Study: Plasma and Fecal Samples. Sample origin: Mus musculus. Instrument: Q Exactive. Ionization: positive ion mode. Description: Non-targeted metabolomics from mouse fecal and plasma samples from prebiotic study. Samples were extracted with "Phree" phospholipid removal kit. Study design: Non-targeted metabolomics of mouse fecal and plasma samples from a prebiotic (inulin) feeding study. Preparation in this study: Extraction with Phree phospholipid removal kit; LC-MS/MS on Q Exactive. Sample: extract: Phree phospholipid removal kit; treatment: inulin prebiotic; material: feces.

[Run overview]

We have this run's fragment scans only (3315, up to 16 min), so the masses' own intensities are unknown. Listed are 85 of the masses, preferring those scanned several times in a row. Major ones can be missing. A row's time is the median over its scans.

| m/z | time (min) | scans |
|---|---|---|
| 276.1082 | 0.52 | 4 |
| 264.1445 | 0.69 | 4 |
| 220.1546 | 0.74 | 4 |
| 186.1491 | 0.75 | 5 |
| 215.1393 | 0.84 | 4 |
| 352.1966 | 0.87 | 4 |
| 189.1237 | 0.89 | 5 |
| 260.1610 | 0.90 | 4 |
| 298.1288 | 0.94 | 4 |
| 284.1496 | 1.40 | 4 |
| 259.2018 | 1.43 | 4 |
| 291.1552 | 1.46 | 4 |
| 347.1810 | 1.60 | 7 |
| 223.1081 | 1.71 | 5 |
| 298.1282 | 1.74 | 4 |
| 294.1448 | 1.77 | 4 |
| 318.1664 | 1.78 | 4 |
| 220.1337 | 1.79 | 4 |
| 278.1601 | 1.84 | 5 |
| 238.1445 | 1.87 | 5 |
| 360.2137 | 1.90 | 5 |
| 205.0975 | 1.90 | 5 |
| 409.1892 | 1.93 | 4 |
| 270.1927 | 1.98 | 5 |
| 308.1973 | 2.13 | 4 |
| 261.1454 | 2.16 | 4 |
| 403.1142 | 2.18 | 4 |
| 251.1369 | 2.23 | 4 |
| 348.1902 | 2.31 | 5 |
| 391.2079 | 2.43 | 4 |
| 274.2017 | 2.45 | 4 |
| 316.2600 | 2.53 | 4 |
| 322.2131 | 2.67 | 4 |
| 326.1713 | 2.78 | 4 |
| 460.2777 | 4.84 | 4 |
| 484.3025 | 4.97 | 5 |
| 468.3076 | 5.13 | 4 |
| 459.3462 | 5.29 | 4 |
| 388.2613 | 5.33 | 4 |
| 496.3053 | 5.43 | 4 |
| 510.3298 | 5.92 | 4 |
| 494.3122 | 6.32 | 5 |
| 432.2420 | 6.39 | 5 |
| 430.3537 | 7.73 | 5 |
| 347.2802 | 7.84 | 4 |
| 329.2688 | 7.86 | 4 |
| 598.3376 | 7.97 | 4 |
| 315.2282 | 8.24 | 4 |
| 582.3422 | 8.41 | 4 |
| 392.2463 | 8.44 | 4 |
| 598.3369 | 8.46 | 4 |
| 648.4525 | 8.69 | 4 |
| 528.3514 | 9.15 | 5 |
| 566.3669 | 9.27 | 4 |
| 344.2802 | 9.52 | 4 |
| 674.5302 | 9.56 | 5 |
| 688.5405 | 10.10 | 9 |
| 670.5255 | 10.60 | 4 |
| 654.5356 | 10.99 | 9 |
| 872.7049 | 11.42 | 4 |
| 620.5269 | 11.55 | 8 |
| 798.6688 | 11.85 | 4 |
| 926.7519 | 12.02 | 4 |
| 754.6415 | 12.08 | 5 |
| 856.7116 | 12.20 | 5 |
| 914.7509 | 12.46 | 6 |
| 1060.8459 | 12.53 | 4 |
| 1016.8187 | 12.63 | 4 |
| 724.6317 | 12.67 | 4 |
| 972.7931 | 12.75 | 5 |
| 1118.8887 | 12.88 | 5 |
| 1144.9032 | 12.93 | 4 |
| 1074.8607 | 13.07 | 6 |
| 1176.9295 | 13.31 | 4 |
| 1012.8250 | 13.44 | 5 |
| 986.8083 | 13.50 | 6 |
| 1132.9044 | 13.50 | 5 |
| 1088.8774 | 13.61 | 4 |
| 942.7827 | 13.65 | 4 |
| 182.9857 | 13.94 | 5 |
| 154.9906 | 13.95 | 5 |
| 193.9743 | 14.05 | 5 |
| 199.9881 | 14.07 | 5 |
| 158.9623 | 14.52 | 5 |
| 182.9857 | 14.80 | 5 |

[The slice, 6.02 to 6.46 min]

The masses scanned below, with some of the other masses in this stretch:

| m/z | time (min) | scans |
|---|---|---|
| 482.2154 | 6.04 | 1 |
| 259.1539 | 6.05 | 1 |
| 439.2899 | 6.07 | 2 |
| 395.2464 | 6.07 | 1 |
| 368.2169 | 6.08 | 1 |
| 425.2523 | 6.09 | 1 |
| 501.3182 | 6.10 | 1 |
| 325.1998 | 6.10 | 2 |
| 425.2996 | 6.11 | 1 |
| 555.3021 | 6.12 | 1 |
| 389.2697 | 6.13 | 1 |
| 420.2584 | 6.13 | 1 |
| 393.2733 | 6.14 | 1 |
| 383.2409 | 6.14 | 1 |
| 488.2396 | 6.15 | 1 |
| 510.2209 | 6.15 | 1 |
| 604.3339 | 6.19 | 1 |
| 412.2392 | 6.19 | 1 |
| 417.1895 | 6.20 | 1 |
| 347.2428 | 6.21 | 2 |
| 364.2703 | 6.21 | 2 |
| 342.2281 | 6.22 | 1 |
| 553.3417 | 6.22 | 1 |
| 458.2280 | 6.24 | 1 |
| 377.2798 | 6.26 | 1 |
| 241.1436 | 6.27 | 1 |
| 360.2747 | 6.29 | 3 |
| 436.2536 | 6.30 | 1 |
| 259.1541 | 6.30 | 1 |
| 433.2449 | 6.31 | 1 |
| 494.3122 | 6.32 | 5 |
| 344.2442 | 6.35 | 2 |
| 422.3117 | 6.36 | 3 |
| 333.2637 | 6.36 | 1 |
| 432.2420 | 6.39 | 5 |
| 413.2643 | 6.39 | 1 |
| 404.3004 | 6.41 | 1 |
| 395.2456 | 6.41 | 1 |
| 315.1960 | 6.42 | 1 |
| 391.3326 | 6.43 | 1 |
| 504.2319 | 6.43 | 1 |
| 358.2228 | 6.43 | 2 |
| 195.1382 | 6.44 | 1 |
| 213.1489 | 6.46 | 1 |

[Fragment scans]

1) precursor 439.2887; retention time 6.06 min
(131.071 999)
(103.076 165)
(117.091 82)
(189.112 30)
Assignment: By mass alone: 131.071 C6H11O3+, 117.091 C6H13O2+, 103.076 C5H11O2+. Tentative formulas, best first: C21H43O9+ 0.18.

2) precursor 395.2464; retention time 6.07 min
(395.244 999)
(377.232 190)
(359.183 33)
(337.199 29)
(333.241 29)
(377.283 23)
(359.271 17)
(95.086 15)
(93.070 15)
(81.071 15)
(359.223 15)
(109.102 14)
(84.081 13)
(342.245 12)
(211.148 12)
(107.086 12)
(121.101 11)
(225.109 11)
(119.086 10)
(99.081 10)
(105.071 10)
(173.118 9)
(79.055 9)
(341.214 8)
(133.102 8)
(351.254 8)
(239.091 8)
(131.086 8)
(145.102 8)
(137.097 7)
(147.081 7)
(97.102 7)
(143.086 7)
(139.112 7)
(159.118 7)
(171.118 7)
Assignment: By mass alone: 121.101 C9H13+, 119.086 C9H11+, 109.102 C8H13+, 107.086 C8H11+, 105.071 C8H9+, 95.086 C7H11+, 93.070 C7H9+, 84.081 C5H10N+, 81.071 C6H9+.

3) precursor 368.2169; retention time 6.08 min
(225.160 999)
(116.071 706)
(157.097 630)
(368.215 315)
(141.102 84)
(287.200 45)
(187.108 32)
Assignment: By mass alone: 157.097 C7H13N2O2+, 141.102 C7H13N2O+, 116.071 C5H10NO2+. Tentative formulas, best first: C18H30N3O5+ 0.09.

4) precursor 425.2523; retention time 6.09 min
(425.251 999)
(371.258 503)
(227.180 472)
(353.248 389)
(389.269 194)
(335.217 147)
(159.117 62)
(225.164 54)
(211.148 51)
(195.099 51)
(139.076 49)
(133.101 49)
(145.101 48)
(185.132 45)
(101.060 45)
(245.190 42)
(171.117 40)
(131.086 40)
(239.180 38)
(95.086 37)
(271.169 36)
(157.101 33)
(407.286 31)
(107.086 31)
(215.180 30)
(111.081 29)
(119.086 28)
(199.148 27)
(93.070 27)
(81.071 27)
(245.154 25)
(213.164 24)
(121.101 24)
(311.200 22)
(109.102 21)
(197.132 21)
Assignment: By mass alone: 171.117 C13H15+, 159.117 C12H15+, 157.101 C12H13+, 145.101 C11H13+, 133.101 C10H13+, 131.086 C10H11+, 119.086 C9H11+, 111.081 C7H11O+, 107.086 C8H11+, 101.060 C5H9O2+, 95.086 C7H11+, 93.070 C7H9+, 81.071 C6H9+.

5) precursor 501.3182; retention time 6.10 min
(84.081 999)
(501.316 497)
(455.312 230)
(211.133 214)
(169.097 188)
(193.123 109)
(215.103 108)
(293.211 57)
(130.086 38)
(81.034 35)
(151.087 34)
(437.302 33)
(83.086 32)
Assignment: Mass differences fit CH2O2 to 455.312. Tentative formulas, best first: C25H45N2O8+ 0.77. If right, neutral C25H44N2O8, [M+H]+. If C25H45N2O8+: peaks explained: 455.312 C24H43N2O6+, 293.211 C18H29O3+, 215.103 C9H15N2O4+, 211.133 C12H19O3+, 193.123 C12H17O2+, 169.097 C8H13N2O2+, 84.081 C5H10N+.

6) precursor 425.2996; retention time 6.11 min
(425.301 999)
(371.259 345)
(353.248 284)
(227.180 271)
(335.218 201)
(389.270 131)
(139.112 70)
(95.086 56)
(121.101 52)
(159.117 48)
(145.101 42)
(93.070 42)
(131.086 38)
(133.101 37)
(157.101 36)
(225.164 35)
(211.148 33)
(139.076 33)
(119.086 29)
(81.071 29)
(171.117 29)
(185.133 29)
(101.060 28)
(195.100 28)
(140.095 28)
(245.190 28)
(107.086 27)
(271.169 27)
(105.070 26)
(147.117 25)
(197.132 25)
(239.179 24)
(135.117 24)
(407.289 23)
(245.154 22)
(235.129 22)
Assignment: By mass alone: 171.117 C13H15+, 159.117 C12H15+, 157.101 C12H13+, 147.117 C11H15+, 145.101 C11H13+, 139.112 C9H15O+, 135.117 C10H15+, 133.101 C10H13+, 131.086 C10H11+, 121.101 C9H13+, 119.086 C9H11+, 107.086 C8H11+, 105.070 C8H9+, 101.060 C5H9O2+, 95.086 C7H11+, 93.070 C7H9+, 81.071 C6H9+.

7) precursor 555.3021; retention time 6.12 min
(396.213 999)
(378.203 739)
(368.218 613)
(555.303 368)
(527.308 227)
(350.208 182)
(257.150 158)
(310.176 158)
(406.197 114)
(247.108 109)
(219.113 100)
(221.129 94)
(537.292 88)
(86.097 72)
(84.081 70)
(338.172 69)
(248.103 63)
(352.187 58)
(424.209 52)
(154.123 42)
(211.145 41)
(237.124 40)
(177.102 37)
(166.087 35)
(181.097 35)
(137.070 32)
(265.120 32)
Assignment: Mass differences fit CO to 527.308. By mass alone: 86.097 C5H12N+, 84.081 C5H10N+. Tentative formulas, best first: C26H43N4O9+ 0.34.

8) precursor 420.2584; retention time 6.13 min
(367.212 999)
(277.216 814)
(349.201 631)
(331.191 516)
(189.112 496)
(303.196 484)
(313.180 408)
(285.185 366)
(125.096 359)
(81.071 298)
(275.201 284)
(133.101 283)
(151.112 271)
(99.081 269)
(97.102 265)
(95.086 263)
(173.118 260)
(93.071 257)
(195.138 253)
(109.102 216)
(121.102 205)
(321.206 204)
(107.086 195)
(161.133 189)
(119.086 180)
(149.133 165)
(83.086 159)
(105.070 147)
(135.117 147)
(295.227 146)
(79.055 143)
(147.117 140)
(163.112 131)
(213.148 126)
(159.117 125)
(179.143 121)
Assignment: By mass alone: 173.118 C9H17O3+, 163.112 C11H15O+, 161.133 C12H17+, 159.117 C12H15+, 151.112 C10H15O+, 149.133 C11H17+, 147.117 C11H15+, 135.117 C10H15+, 133.101 C10H13+, 125.096 C8H13O+, 121.102 C9H13+, 119.086 C9H11+, 109.102 C8H13+, 107.086 C8H11+, 105.070 C8H9+, 99.081 C6H11O+, 97.102 C7H13+, 95.086 C7H11+, 93.071 C7H9+, 83.086 C6H11+, 81.071 C6H9+, 79.055 C6H7+. Tentative formulas, best first: C20H38NO8+ 0.44.

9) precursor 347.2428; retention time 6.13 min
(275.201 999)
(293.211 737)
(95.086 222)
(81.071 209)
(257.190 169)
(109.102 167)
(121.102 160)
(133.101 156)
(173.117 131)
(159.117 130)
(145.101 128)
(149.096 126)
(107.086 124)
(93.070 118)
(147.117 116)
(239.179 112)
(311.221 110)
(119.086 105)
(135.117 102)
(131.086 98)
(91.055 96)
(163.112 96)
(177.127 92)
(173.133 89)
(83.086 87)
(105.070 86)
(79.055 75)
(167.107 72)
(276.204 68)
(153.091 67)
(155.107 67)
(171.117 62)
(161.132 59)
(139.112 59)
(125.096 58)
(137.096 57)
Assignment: C18H35O6+; most likely C18H34O6 as [M+H]+. No structure assigned. (p = 0.98). Class: Fatty Acyls.
Assigned peaks: 79.055 C6H7+; 81.071 C6H9+; 83.086 C6H11+; 91.055 C7H7+; 93.070 C7H9+; 95.086 C7H11+; 105.070 C8H9+; 107.086 C8H11+; 109.102 C8H13+; 119.086 C9H11+; 121.102 C9H13+; 125.096 C8H13O+; 131.086 C10H11+; 133.101 C10H13+; 135.117 C10H15+; 137.096 C9H13O+; 139.112 C9H15O+; 145.101 C11H13+; 147.117 C11H15+; 149.096 C10H13O+; 153.091 C9H13O2+; 155.107 C9H15O2+; 159.117 C12H15+; 161.132 C12H17+; 163.112 C11H15O+; 167.107 C10H15O2+; 171.117 C13H15+; 173.117 C9H17O3+; 173.133 C13H17+; 177.127 C12H17O+; 257.190 C18H25O+; 275.201 C18H27O2+; 293.211 C18H29O3+ loss of 3 H2O; 311.221 C18H31O4+ loss of 2 H2O

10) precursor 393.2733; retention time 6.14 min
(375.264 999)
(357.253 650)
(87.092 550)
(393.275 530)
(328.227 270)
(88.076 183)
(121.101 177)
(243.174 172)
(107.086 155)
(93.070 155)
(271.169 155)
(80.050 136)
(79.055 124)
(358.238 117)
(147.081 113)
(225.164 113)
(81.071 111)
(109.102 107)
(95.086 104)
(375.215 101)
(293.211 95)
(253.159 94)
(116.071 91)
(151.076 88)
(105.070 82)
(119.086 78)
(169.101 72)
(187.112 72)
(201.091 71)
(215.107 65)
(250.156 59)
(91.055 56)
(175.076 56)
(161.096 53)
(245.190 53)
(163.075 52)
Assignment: Best ion formula, uncertain: C22H37N2O4+. This scan alone may not settle the call. (p = 0.63).
Assigned peaks: 79.055 C6H7+; 80.050 C5H6N+; 81.071 C6H9+; 87.092 C4H11N2+; 88.076 C4H10NO+; 91.055 C7H7+; 93.070 C7H9+; 95.086 C7H11+; 105.070 C8H9+; 107.086 C8H11+; 109.102 C8H13+; 116.071 C5H10NO2+; 119.086 C9H11+; 121.101 C9H13+; 147.081 C10H11O+; 151.076 C9H11O2+; 161.096 C11H13O+; 163.075 C10H11O2+; 169.101 C13H13+; 175.076 C11H11O2+; 187.112 C13H15O+; 201.091 C13H13O2+; 215.107 C14H15O2+; 243.174 C17H23O+; 245.190 C17H25O+; 293.211 C18H29O3+; 328.227 C21H30NO2+; 357.253 C22H33N2O2+ loss of 2 H2O; 358.238 C22H32NO3+ loss of H2O + NH3; 375.264 C22H35N2O3+ loss of H2O; 393.275 C22H37N2O4+ precursor

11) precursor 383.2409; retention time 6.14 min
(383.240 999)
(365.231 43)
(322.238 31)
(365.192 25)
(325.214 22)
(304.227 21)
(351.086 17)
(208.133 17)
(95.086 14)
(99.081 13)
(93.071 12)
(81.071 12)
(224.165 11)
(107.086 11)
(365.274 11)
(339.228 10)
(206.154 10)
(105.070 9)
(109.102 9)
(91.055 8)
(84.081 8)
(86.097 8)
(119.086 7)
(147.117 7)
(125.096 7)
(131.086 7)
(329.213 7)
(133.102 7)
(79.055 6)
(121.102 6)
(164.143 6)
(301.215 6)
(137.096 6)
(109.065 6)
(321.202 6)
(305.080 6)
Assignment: Mass differences fit H2O to 365.231. By mass alone: 164.143 C11H18N+, 147.117 C11H15+, 133.102 C10H13+, 131.086 C10H11+, 125.096 C8H13O+, 121.102 C9H13+, 119.086 C9H11+, 109.102 C8H13+, 109.065 C7H9O+, 107.086 C8H11+, 105.070 C8H9+, 99.081 C6H11O+, 95.086 C7H11+, 93.071 C7H9+, 91.055 C7H7+, 86.097 C5H12N+, 84.081 C5H10N+, 81.071 C6H9+, 79.055 C6H7+. Possible markers: 91.055 (benzyl or tropylium), 86.097 (leucine or isoleucine immonium), 84.081 (lysine or pipecolate immonium).

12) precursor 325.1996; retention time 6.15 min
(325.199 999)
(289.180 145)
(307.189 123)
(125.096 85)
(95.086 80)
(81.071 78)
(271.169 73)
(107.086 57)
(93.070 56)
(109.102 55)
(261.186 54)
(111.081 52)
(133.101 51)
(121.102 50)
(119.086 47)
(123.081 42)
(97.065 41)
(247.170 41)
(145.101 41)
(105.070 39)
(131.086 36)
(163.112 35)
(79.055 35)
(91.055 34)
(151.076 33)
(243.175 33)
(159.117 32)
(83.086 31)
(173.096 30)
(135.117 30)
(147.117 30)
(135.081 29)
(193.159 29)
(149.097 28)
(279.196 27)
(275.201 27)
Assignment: Mass differences fit H2O to 307.189, 2 H2O to 289.180, 3 H2O to 271.169. By mass alone: 163.112 C11H15O+, 159.117 C12H15+, 149.097 C10H13O+, 147.117 C11H15+, 145.101 C11H13+, 135.117 C10H15+, 135.081 C9H11O+, 133.101 C10H13+, 131.086 C10H11+, 125.096 C8H13O+, 123.081 C8H11O+, 121.102 C9H13+, 119.086 C9H11+, 111.081 C7H11O+, 109.102 C8H13+, 107.086 C8H11+, 105.070 C8H9+, 97.065 C6H9O+, 95.086 C7H11+, 93.070 C7H9+, 91.055 C7H7+, 83.086 C6H11+, 81.071 C6H9+, 79.055 C6H7+. Possible markers: 91.055 (benzyl or tropylium).

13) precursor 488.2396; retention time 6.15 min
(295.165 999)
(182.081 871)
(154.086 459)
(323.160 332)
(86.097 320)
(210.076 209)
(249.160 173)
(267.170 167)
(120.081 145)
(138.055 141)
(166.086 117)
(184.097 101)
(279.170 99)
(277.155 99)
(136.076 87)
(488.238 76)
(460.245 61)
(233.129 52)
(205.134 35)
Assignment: Tentative formulas, best first: C25H34N3O7+ 0.80. If right, neutral C25H33N3O7, [M+H]+. If C25H34N3O7+: fragments: 460.245 C24H34N3O6+, 323.160 C16H23N2O5+, 295.165 C15H23N2O4+, 279.170 C15H23N2O3+, 277.155 C15H21N2O3+, 267.170 C14H23N2O3+, 249.160 C14H21N2O2+, 233.129 C13H17N2O2+, 210.076 C10H12NO4+, 184.097 C9H14NO3+, 182.081 C9H12NO3+, 166.086 C9H12NO2+, 154.086 C8H12NO2+, 138.055 C7H8NO2+, 136.076 C8H10NO+, 120.081 C8H10N+, 86.097 C5H12N+.

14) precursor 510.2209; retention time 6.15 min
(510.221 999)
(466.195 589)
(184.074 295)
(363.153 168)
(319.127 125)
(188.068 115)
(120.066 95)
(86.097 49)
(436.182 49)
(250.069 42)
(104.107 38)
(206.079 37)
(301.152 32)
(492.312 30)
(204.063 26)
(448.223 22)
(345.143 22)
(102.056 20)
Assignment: By mass alone: 120.066 C4H10NO3+, 104.107 C5H14NO+, 86.097 C5H12N+.

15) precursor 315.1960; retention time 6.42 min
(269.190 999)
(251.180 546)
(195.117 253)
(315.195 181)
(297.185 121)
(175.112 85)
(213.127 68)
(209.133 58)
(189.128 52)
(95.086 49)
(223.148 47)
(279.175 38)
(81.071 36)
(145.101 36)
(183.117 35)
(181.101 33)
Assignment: The ion is C20H27O3+. (p = 1.00). Class: Prenol lipids.
Assigned peaks: 95.086 C7H11+; 175.112 C12H15O+; 189.128 C13H17O+; 195.117 C15H15+; 209.133 C16H17+; 213.127 C15H17O+; 223.148 C17H19+ loss of C3H8O3; 251.180 C19H23+ loss of CH2O2 + H2O; 269.190 C19H25O+ loss of CH2O2; 297.185 C20H25O2+ loss of H2O; 315.195 C20H27O3+ precursor

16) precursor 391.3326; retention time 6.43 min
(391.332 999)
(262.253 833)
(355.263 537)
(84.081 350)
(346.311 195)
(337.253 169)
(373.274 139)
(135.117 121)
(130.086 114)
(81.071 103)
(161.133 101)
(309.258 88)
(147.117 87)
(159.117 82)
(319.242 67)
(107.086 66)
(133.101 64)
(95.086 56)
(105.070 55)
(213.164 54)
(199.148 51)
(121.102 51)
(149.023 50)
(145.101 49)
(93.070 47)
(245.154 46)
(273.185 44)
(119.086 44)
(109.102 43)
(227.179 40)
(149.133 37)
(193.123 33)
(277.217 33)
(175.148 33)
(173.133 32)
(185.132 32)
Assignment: By mass alone: 161.133 C12H17+, 159.117 C12H15+, 147.117 C11H15+, 145.101 C11H13+, 135.117 C10H15+, 133.101 C10H13+, 130.086 C6H12NO2+, 121.102 C9H13+, 119.086 C9H11+, 109.102 C8H13+, 107.086 C8H11+, 105.070 C8H9+, 95.086 C7H11+, 93.070 C7H9+, 84.081 C5H10N+, 81.071 C6H9+. Possible markers: 84.081 (lysine or pipecolate immonium).

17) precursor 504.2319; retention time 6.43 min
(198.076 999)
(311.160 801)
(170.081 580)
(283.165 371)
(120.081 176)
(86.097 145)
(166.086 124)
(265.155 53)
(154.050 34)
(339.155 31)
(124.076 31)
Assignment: By mass alone: 120.081 C8H10N+, 86.097 C5H12N+. Possible markers: 120.081 (phenylalanine immonium).

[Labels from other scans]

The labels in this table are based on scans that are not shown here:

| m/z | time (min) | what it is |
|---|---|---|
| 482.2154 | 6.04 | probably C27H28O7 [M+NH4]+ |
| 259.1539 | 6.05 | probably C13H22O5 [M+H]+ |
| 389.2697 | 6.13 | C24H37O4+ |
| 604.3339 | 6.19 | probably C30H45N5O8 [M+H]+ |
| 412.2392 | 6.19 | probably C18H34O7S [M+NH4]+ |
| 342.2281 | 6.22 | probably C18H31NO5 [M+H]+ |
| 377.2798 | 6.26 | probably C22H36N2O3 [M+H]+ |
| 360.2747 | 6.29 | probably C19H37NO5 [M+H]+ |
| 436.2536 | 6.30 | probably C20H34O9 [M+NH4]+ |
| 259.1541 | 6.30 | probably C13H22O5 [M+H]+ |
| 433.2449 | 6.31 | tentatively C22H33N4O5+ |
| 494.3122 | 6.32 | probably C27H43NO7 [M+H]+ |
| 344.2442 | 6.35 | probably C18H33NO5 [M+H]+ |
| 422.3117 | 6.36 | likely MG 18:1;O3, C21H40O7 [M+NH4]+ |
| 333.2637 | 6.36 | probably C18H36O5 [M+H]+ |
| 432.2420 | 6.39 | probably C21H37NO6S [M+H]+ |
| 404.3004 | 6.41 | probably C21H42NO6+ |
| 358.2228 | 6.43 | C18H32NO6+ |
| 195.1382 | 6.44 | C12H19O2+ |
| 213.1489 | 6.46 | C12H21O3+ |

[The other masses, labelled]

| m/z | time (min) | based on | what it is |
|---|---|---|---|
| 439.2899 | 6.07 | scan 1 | unassigned |
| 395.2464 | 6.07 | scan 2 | unassigned |
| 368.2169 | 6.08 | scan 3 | unassigned |
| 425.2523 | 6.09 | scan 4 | unassigned |
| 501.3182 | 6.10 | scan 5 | unassigned |
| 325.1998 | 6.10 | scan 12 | unassigned |
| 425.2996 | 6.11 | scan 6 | unassigned |
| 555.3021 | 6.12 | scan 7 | unassigned |
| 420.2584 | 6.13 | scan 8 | unassigned |
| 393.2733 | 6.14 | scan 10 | tentatively C22H37N2O4+ |
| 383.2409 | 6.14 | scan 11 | unassigned |
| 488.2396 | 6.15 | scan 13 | unassigned |
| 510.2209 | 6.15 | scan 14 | unassigned |
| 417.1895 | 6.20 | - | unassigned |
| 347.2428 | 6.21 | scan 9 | probably C18H34O6 [M+H]+ |
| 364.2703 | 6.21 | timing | probably [M+NH4]+ of the molecule that gives 347.2428 (C18H34O6) |
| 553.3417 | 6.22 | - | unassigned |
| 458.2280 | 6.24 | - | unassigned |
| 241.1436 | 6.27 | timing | probably [M+H-H2O]+ of the molecule that gives 259.1541 (C13H22O5) |
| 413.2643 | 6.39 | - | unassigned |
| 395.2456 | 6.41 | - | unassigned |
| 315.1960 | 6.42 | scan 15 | C20H27O3+ |
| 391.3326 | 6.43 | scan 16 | unassigned |
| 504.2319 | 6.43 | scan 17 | unassigned |

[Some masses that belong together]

- At 6.21 min, 2 masses probably come from one molecule, C18H34O6: 347.2428 [M+H]+ and 364.2703 [M+NH4]+.
- At 6.30 min, 2 masses probably come from one molecule, C13H22O5: 259.1541 [M+H]+ and 241.1436 [M+H-H2O]+.